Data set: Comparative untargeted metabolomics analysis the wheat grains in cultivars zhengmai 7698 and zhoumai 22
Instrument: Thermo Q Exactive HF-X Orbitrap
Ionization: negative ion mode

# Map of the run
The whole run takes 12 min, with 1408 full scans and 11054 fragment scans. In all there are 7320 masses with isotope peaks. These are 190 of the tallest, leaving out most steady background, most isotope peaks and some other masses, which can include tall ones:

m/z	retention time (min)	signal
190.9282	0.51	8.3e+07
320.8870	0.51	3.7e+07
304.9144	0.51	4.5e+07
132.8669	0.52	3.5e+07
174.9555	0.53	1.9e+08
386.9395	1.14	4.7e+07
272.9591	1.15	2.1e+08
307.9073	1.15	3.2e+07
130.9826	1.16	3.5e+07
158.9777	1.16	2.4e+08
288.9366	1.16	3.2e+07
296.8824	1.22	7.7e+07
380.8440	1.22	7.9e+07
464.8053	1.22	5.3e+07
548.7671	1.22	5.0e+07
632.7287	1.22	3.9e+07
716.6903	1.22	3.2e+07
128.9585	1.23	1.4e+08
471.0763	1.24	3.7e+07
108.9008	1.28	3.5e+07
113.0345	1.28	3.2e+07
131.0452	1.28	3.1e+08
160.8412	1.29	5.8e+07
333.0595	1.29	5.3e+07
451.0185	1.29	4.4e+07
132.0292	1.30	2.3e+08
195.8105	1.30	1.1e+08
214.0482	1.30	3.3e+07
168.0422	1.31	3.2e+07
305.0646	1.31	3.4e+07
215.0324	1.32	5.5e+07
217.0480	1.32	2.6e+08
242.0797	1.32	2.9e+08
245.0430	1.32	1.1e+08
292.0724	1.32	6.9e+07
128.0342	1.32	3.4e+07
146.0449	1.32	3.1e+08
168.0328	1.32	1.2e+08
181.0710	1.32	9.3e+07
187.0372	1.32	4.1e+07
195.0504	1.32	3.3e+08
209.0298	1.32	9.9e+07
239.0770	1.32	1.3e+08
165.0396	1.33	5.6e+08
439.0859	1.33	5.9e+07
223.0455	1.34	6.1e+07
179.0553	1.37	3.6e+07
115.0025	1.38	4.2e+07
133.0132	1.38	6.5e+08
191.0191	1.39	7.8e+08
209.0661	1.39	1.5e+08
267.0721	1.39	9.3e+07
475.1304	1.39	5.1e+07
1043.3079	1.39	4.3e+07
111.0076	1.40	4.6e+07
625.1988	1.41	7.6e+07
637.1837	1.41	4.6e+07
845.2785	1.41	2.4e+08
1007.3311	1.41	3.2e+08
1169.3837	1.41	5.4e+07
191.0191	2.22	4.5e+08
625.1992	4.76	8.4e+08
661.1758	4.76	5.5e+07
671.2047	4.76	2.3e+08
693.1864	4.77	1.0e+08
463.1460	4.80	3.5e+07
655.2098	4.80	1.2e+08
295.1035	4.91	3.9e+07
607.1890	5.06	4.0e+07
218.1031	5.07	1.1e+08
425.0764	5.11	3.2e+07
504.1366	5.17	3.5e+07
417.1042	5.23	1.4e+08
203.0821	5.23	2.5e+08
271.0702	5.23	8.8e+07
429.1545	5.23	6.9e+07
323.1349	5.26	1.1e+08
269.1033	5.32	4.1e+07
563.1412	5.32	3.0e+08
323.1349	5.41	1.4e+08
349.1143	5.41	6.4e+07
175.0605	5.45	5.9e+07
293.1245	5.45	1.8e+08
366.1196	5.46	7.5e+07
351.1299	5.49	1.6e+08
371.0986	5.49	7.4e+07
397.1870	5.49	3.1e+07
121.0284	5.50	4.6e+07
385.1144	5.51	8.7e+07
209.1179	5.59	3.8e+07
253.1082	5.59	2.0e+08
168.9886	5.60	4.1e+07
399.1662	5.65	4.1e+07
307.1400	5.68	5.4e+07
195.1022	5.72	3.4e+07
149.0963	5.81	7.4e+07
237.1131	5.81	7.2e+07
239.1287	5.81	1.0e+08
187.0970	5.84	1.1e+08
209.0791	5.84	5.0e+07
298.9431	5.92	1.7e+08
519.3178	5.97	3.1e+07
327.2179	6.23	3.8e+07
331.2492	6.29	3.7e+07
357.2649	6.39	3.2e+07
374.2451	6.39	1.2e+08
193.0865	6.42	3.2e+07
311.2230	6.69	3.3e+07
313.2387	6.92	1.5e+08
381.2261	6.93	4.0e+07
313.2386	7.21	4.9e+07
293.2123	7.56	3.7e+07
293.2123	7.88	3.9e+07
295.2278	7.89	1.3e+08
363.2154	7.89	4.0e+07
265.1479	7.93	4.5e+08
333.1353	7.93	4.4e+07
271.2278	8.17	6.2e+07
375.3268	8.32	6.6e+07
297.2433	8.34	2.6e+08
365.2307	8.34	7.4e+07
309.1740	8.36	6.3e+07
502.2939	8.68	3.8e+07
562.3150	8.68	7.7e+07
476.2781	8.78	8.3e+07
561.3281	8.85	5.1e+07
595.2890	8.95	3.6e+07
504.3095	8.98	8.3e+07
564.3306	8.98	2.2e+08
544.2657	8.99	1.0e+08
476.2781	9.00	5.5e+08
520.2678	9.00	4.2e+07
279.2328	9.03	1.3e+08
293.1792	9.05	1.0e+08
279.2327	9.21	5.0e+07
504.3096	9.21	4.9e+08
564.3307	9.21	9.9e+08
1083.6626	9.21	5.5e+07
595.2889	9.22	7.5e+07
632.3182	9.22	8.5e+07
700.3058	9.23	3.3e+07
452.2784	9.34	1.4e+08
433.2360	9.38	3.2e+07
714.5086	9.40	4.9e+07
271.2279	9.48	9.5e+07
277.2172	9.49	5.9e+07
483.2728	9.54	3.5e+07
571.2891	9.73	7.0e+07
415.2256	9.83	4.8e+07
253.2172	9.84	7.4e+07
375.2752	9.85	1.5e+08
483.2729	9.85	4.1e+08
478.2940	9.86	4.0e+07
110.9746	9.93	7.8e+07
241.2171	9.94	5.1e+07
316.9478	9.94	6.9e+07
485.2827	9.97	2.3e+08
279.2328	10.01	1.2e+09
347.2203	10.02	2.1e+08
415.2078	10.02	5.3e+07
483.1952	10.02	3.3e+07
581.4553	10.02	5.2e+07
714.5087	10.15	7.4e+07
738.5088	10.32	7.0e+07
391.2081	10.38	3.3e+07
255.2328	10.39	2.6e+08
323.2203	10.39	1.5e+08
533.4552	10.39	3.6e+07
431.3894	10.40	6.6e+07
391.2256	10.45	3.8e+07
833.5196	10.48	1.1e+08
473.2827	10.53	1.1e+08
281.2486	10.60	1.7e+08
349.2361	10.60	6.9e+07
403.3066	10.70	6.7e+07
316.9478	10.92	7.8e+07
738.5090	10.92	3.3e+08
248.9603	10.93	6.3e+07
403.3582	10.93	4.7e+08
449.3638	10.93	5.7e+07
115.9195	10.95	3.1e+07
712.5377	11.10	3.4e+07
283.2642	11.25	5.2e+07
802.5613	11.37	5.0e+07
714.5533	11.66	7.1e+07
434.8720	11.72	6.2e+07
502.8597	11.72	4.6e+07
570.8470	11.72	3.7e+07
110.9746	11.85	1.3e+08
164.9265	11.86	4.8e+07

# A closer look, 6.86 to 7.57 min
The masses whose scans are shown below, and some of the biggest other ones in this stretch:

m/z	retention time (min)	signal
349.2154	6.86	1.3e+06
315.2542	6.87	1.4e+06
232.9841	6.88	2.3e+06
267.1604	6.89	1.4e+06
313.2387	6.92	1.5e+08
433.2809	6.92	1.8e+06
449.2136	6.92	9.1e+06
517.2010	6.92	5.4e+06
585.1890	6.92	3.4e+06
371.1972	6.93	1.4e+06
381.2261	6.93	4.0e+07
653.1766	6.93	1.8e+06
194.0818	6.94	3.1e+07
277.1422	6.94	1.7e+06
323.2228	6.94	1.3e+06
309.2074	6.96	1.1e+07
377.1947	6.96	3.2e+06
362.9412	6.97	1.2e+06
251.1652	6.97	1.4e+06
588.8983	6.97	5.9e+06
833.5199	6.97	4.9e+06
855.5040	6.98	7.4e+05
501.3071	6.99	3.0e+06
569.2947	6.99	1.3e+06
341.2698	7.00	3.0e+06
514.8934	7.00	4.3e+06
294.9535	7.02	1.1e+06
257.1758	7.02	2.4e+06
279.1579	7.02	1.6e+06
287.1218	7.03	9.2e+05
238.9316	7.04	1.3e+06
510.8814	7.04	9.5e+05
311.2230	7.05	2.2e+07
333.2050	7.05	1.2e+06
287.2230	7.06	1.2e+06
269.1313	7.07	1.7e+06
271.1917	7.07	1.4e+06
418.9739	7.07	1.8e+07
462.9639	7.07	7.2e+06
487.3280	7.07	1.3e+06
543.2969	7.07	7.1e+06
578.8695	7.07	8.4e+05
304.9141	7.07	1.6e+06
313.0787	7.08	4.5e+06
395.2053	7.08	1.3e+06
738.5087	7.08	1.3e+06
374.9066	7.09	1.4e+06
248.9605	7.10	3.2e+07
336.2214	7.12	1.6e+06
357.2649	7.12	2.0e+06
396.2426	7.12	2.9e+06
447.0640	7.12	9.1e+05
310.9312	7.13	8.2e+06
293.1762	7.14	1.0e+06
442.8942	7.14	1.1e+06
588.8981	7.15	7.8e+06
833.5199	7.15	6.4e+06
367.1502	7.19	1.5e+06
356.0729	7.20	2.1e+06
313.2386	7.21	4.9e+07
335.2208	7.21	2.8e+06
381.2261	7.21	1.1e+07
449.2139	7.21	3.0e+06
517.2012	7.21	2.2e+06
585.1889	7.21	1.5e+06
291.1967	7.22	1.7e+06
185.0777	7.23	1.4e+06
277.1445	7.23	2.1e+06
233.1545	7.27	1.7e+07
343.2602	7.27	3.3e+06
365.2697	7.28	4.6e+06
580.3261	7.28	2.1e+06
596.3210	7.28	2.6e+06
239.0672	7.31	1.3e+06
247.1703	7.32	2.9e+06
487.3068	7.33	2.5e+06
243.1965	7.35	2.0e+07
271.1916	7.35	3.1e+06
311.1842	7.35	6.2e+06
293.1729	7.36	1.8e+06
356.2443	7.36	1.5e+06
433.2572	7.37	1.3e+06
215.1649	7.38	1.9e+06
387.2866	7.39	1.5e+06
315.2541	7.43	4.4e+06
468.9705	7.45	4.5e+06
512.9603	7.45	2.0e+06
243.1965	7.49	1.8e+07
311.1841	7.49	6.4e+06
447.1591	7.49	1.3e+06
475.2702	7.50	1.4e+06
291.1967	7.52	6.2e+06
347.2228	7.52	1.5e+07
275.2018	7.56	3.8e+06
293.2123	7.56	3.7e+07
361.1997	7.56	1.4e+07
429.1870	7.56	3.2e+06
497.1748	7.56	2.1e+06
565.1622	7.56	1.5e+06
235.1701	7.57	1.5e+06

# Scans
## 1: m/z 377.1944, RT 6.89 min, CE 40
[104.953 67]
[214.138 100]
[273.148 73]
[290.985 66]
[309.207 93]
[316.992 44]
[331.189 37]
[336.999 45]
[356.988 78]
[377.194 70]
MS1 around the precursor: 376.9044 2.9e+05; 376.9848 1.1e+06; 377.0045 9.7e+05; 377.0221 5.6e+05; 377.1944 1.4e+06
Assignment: The ion is C19H30NaO6-. Another ion of the same compound would help confirm this. The spectrum may be mixed.

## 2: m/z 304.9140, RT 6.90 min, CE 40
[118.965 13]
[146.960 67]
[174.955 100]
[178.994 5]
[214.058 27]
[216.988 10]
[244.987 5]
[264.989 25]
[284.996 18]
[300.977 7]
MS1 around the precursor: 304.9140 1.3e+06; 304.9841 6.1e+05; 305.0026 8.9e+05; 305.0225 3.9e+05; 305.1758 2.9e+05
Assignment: Likely inorganic or metal-containing ion. A better scan would help confirm this. Confidence 0.78. The spectrum may be mixed.

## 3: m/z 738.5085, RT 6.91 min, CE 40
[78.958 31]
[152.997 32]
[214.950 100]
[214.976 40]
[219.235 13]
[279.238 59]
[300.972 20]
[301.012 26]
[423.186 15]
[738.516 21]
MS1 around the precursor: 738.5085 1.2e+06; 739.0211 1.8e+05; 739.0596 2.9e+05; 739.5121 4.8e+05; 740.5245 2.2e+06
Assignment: Tentative composition C41H73NO8P-. Some main peaks are unassigned, so the spectrum may be mixed.

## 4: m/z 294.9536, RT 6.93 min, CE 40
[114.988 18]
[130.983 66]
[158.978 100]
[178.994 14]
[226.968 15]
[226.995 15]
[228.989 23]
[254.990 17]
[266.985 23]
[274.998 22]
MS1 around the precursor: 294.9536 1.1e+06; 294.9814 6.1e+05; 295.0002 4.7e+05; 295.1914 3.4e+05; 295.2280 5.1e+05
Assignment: Likely inorganic or metal-containing ion. A better scan would help confirm this. Confidence 0.78. The spectrum may be mixed.

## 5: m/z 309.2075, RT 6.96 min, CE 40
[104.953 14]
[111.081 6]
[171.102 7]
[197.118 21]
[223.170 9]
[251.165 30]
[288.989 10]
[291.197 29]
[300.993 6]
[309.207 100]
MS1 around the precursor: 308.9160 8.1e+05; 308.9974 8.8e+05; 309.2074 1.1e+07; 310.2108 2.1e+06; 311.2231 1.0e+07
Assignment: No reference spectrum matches. No formula scored well.

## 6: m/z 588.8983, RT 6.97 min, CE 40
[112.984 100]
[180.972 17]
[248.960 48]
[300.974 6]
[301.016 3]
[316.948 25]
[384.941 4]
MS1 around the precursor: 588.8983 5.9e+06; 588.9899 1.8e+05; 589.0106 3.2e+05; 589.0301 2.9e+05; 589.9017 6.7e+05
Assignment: Likely inorganic or metal-containing ion. Confidence 0.80.

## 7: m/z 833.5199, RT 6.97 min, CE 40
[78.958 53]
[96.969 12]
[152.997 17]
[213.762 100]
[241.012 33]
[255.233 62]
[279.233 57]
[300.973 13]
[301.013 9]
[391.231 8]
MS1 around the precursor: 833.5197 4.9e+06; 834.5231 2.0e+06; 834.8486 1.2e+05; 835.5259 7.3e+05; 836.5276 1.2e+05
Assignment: The ion is C43H78O13P-. A better scan would help confirm this.

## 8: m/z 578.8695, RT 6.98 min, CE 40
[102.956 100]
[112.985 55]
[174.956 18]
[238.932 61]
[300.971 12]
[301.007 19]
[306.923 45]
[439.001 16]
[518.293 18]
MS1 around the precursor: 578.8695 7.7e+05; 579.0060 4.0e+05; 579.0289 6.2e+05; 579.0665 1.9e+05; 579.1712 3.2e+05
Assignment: Likely inorganic or metal-containing ion. Confidence 0.80. The spectrum may be mixed.

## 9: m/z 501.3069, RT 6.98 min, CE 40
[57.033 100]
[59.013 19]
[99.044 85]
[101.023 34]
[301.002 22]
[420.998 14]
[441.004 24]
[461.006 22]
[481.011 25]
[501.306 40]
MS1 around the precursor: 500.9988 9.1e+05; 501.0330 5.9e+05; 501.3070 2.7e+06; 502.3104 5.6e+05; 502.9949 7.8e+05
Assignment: Ion C26H45O9-, likely [M-H]- of C26H46O9; structure open. Confidence 0.75. The spectrum may be mixed.
Peak assignments: 57.033: C3H5O-; 59.013: C2H3O2-; 99.044: C5H7O2-; 101.023: C4H5O3-; 501.306: precursor

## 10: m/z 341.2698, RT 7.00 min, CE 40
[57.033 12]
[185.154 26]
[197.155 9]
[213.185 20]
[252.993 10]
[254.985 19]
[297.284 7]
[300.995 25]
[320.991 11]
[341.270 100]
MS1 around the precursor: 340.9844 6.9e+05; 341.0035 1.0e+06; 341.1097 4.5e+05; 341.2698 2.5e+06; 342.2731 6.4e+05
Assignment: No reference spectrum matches. No formula scored well. The spectrum may be mixed.

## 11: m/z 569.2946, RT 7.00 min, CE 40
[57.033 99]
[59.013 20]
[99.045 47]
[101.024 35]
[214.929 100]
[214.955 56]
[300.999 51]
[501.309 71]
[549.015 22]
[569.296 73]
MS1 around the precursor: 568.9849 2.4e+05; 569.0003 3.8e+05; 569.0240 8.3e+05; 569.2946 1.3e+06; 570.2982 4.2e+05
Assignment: Elutes with scan 9, and together they fit one molecule, C26H46O9, as [M-H]- there and [M-H+HCOONa]- here. Without that clue: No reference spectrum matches. No formula scored well. The spectrum may be mixed.

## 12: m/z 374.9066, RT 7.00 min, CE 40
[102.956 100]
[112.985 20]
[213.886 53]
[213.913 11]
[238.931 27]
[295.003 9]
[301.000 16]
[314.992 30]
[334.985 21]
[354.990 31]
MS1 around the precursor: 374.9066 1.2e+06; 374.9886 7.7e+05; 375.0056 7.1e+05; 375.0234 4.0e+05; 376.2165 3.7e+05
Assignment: Probably not a sample metabolite as such: salt cluster ion, C5H5O10ClNa5-. Confidence 0.78. The spectrum may be mixed.

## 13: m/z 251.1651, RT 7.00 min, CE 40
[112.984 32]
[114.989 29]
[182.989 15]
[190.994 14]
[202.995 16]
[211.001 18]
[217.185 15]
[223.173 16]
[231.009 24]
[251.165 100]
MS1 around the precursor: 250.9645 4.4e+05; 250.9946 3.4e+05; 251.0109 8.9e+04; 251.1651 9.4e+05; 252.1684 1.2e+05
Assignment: Tentative composition C15H23O3-. Possibly formed in the source.

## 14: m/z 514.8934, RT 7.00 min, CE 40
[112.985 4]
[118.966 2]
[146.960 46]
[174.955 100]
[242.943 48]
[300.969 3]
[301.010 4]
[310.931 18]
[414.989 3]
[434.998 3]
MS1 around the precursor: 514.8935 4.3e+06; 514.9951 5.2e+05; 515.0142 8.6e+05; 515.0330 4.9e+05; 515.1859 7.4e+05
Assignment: Likely inorganic or metal-containing ion. A better scan would help confirm this. Confidence 0.78.

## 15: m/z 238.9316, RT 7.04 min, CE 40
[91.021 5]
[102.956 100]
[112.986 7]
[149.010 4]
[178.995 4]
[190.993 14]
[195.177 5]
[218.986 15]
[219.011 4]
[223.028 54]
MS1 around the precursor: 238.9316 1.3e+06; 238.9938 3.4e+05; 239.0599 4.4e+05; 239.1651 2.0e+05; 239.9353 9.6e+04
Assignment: Probably not a sample metabolite as such: salt cluster ion, C3H3O6ClNa3-. Confidence 0.93.

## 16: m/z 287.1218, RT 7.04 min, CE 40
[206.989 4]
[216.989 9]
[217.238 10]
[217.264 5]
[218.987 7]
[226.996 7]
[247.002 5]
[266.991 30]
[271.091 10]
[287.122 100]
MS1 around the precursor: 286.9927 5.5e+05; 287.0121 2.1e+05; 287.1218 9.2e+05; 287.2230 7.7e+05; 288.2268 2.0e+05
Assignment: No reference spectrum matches. No formula scored well. The spectrum may be mixed.

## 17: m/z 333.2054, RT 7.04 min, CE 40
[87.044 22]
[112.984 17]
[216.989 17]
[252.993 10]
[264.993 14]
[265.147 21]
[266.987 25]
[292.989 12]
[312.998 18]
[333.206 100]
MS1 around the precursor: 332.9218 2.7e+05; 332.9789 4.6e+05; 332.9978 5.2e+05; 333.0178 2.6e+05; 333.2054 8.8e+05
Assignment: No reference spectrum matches. No formula scored well. The spectrum may be mixed.

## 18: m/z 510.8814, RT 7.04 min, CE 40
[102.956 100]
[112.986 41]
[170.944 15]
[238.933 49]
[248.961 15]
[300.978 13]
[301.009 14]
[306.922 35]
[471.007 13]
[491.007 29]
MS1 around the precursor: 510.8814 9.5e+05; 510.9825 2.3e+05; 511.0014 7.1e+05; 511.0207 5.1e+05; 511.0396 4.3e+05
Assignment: Likely inorganic or metal-containing ion. Confidence 0.80. The spectrum may be mixed.

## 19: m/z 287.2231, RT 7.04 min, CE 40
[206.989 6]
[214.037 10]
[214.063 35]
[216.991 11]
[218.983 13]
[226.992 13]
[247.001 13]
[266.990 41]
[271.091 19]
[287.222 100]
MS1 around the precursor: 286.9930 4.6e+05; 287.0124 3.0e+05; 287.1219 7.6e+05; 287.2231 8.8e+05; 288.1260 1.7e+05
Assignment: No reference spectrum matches. No formula scored well. The spectrum may be mixed.

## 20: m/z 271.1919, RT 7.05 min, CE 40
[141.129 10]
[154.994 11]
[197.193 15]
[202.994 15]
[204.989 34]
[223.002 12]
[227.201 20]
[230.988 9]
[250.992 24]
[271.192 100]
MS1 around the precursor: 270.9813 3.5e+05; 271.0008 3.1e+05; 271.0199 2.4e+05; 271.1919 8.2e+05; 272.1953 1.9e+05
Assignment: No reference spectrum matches. No formula scored well. Losses from the precursor: CO2 to 227.201. The spectrum may be mixed.

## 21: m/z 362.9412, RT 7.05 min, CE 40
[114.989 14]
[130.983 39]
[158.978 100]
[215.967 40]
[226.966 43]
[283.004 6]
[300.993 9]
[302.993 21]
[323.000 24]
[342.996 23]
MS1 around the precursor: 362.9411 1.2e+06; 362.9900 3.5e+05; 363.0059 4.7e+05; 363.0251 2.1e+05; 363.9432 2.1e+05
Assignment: Likely inorganic or metal-containing ion. Confidence 0.80.

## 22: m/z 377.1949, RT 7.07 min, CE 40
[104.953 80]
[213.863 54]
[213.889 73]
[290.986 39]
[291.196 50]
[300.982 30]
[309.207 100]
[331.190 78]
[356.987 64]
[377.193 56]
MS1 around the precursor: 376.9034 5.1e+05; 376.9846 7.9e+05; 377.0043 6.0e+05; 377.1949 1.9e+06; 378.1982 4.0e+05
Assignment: The ion is C19H30NaO6-. Another ion of the same compound would help confirm this. The spectrum may be mixed.

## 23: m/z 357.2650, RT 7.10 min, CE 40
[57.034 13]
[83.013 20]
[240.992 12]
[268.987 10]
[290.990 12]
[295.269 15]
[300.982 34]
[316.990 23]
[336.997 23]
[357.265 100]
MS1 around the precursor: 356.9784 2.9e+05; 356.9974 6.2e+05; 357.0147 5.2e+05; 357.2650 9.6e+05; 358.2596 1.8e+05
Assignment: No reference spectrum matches. No formula scored well. The spectrum may be mixed.

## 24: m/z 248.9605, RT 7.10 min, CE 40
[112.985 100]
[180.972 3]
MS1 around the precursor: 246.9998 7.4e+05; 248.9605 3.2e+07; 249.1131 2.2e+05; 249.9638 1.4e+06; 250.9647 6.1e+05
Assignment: Probably not a sample metabolite as such: salt cluster ion, C4O4F6Na-. Confidence 0.97.

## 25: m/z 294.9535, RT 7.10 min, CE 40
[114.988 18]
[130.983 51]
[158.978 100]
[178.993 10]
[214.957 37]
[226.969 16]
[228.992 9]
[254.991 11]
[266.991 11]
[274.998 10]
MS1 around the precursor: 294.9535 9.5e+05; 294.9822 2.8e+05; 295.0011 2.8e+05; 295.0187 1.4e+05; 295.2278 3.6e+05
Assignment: Likely inorganic or metal-containing ion. Confidence 0.80. The spectrum may be mixed.

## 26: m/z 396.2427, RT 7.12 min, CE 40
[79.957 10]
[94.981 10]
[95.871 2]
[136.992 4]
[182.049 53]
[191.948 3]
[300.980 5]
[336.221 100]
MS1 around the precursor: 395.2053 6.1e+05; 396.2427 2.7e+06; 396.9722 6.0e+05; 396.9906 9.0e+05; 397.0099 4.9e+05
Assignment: Tentative composition C18H38NO6S-. Another ion of the same compound would help confirm this.

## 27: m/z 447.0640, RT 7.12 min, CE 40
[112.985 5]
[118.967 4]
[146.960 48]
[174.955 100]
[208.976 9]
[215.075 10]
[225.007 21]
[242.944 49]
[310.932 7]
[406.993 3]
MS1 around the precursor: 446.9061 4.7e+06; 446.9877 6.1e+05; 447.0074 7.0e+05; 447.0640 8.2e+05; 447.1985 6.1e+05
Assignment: Likely inorganic or metal-containing ion. Confidence 0.80. The spectrum may be mixed.

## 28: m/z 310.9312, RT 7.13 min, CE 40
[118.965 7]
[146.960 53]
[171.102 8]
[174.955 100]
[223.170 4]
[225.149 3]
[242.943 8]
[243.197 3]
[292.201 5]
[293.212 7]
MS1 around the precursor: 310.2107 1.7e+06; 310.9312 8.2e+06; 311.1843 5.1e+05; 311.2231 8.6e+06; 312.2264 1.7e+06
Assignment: Likely inorganic or metal-containing ion. Confidence 0.80. The spectrum may be mixed.

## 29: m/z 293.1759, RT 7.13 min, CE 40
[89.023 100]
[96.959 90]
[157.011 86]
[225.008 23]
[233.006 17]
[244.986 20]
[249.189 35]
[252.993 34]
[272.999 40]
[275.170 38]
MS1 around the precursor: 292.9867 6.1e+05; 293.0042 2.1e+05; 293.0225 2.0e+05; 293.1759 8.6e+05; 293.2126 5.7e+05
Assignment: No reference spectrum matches. No formula scored well. The spectrum may be mixed.

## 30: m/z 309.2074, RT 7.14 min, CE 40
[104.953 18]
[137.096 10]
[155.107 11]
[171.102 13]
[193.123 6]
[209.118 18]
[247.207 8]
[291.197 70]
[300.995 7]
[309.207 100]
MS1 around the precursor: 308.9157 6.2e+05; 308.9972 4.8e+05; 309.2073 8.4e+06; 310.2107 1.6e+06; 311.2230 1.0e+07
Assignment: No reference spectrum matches. No formula scored well.

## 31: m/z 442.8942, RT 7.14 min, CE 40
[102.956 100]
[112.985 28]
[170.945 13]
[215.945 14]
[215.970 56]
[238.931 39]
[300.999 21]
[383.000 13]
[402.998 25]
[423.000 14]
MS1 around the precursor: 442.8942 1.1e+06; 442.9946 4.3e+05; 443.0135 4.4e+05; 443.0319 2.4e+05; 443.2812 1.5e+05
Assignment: Likely inorganic or metal-containing ion. A better scan would help confirm this. Confidence 0.78. The spectrum may be mixed.

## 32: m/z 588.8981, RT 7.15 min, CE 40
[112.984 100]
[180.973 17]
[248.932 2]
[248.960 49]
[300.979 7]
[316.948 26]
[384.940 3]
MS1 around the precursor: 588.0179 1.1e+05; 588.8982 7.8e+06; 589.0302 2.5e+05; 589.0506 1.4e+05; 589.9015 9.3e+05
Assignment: Likely inorganic or metal-containing ion. Confidence 0.80.

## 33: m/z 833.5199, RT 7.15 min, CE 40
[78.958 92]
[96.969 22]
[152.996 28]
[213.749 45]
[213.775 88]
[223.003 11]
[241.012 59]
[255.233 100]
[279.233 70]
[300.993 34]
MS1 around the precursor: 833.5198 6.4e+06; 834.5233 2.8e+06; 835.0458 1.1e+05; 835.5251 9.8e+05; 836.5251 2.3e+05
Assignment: The ion is C43H78O13P-.

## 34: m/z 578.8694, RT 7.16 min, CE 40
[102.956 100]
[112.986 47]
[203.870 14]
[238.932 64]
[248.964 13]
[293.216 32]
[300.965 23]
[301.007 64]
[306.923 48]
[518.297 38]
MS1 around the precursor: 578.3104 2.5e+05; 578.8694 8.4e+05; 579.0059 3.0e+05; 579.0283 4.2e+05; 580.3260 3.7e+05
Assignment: Likely inorganic or metal-containing ion. Confidence 0.80. The spectrum may be mixed.

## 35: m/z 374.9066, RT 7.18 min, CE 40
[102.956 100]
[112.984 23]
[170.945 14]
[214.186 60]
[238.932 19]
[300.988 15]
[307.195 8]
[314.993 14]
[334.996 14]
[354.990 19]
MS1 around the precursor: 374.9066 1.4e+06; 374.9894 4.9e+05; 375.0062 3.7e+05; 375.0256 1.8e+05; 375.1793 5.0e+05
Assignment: Probably not a sample metabolite as such: salt cluster ion, C5H5O10ClNa5-. A better scan would help confirm this. Confidence 0.95. The spectrum may be mixed.

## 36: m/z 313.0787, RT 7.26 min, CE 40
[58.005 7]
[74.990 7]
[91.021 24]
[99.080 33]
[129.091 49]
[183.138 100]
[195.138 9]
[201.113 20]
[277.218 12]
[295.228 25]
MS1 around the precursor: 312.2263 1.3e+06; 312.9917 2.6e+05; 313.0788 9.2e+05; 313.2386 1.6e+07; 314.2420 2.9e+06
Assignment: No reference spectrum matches. No formula scored well. The spectrum may be mixed.

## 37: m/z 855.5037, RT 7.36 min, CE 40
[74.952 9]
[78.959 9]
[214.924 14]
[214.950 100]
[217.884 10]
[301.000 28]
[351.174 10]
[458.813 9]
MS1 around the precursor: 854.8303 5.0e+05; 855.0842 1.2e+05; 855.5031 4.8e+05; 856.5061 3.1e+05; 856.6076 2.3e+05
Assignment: Tentative composition C45H76O13P-. A better scan would help confirm this. Some main peaks are unassigned, so the spectrum may be mixed. The spectrum may be mixed.

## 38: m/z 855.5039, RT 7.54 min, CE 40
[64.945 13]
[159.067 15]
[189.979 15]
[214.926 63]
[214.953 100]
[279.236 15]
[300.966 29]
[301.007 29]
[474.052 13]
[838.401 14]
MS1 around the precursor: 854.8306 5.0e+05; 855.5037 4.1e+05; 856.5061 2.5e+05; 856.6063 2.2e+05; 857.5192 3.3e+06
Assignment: Tentative composition C45H76O13P-. A better scan would help confirm this. Some main peaks are unassigned, so the spectrum may be mixed. The spectrum may be mixed.

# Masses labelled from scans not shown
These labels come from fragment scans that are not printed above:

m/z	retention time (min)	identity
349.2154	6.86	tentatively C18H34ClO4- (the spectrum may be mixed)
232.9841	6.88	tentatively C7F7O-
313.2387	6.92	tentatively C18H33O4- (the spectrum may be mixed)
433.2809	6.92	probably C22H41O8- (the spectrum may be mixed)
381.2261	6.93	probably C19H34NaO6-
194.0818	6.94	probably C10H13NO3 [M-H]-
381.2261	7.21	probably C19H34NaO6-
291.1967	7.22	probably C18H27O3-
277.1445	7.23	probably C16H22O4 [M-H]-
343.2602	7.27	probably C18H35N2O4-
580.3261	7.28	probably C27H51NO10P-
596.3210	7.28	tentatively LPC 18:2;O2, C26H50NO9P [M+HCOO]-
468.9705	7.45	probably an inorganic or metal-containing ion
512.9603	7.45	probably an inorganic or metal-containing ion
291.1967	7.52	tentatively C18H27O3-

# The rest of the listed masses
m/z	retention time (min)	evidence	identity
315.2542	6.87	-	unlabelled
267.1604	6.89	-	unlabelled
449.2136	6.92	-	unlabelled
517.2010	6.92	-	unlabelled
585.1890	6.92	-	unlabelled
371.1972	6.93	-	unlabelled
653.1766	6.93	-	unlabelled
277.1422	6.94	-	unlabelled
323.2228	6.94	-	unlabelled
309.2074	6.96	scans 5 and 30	unlabelled
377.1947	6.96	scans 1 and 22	probably C19H30NaO6- (the spectrum may be mixed)
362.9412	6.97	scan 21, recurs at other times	probably an inorganic or metal-containing ion (perhaps background, or a peak's tail)
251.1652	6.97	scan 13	tentatively C15H23O3-
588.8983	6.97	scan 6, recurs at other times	probably an inorganic or metal-containing ion (perhaps background, or a peak's tail)
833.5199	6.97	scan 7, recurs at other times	probably C43H78O13P- (perhaps background, or a peak's tail)
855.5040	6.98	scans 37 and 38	tentatively C45H76O13P- (the spectrum may be mixed)
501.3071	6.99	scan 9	probably C26H46O9 [M-H]- (the spectrum may be mixed)
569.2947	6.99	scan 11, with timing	probably [M-H+HCOONa]- of the molecule that gives 501.3071 (C26H46O9)
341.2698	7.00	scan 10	unlabelled
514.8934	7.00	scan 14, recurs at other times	probably an inorganic or metal-containing ion (perhaps background, or a peak's tail)
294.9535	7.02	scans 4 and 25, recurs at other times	probably an inorganic or metal-containing ion (perhaps background, or a peak's tail)
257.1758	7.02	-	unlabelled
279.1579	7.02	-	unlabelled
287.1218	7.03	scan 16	unlabelled
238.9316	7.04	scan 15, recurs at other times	probably a salt cluster ion (perhaps background, or a peak's tail)
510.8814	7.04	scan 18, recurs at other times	probably an inorganic or metal-containing ion (perhaps background, or a peak's tail)
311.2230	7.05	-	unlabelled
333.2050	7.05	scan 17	unlabelled
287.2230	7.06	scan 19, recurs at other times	unlabelled (perhaps background, or a peak's tail)
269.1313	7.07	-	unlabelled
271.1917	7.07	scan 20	unlabelled
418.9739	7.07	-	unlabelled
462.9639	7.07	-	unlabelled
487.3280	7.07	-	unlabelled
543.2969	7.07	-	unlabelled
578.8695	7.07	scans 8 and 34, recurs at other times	probably an inorganic or metal-containing ion (perhaps background, or a peak's tail)
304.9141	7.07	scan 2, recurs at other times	probably an inorganic or metal-containing ion (perhaps background, or a peak's tail)
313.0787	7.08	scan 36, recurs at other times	unlabelled (perhaps background, or a peak's tail)
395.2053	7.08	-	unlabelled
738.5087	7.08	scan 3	tentatively C41H73NO8P- (the spectrum may be mixed)
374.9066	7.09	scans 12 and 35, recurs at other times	probably a salt cluster ion (perhaps background, or a peak's tail)
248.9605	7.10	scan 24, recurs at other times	probably a salt cluster ion (perhaps background, or a peak's tail)
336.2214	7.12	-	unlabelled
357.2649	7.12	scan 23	unlabelled
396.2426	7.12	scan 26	tentatively C18H38NO6S-
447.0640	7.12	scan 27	probably an inorganic or metal-containing ion
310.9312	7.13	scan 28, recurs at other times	probably an inorganic or metal-containing ion (perhaps background, or a peak's tail)
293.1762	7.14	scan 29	unlabelled
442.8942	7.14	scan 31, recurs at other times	probably an inorganic or metal-containing ion (perhaps background, or a peak's tail)
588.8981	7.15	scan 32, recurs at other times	probably an inorganic or metal-containing ion (perhaps background, or a peak's tail)
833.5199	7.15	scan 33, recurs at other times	probably C43H78O13P- (perhaps background, or a peak's tail)
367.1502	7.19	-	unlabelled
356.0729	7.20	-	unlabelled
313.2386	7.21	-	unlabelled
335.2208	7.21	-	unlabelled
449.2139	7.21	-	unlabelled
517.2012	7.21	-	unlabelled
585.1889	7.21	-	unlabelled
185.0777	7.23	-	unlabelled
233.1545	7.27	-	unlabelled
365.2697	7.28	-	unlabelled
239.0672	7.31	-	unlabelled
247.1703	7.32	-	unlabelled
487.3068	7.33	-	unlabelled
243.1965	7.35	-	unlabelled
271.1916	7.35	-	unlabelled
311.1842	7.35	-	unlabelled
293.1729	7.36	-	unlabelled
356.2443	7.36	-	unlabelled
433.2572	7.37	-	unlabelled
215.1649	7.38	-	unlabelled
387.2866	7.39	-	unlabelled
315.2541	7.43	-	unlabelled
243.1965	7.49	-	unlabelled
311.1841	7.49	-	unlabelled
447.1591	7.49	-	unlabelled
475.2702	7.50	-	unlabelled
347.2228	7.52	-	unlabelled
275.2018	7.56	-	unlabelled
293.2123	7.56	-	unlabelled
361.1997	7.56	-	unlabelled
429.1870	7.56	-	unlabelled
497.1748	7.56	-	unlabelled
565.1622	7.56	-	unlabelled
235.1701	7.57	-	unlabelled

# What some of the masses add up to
- At 6.99 min, 2 masses probably come from one molecule, C26H46O9: 501.3071 [M-H]- and 569.2947 [M-H+HCOONa]-.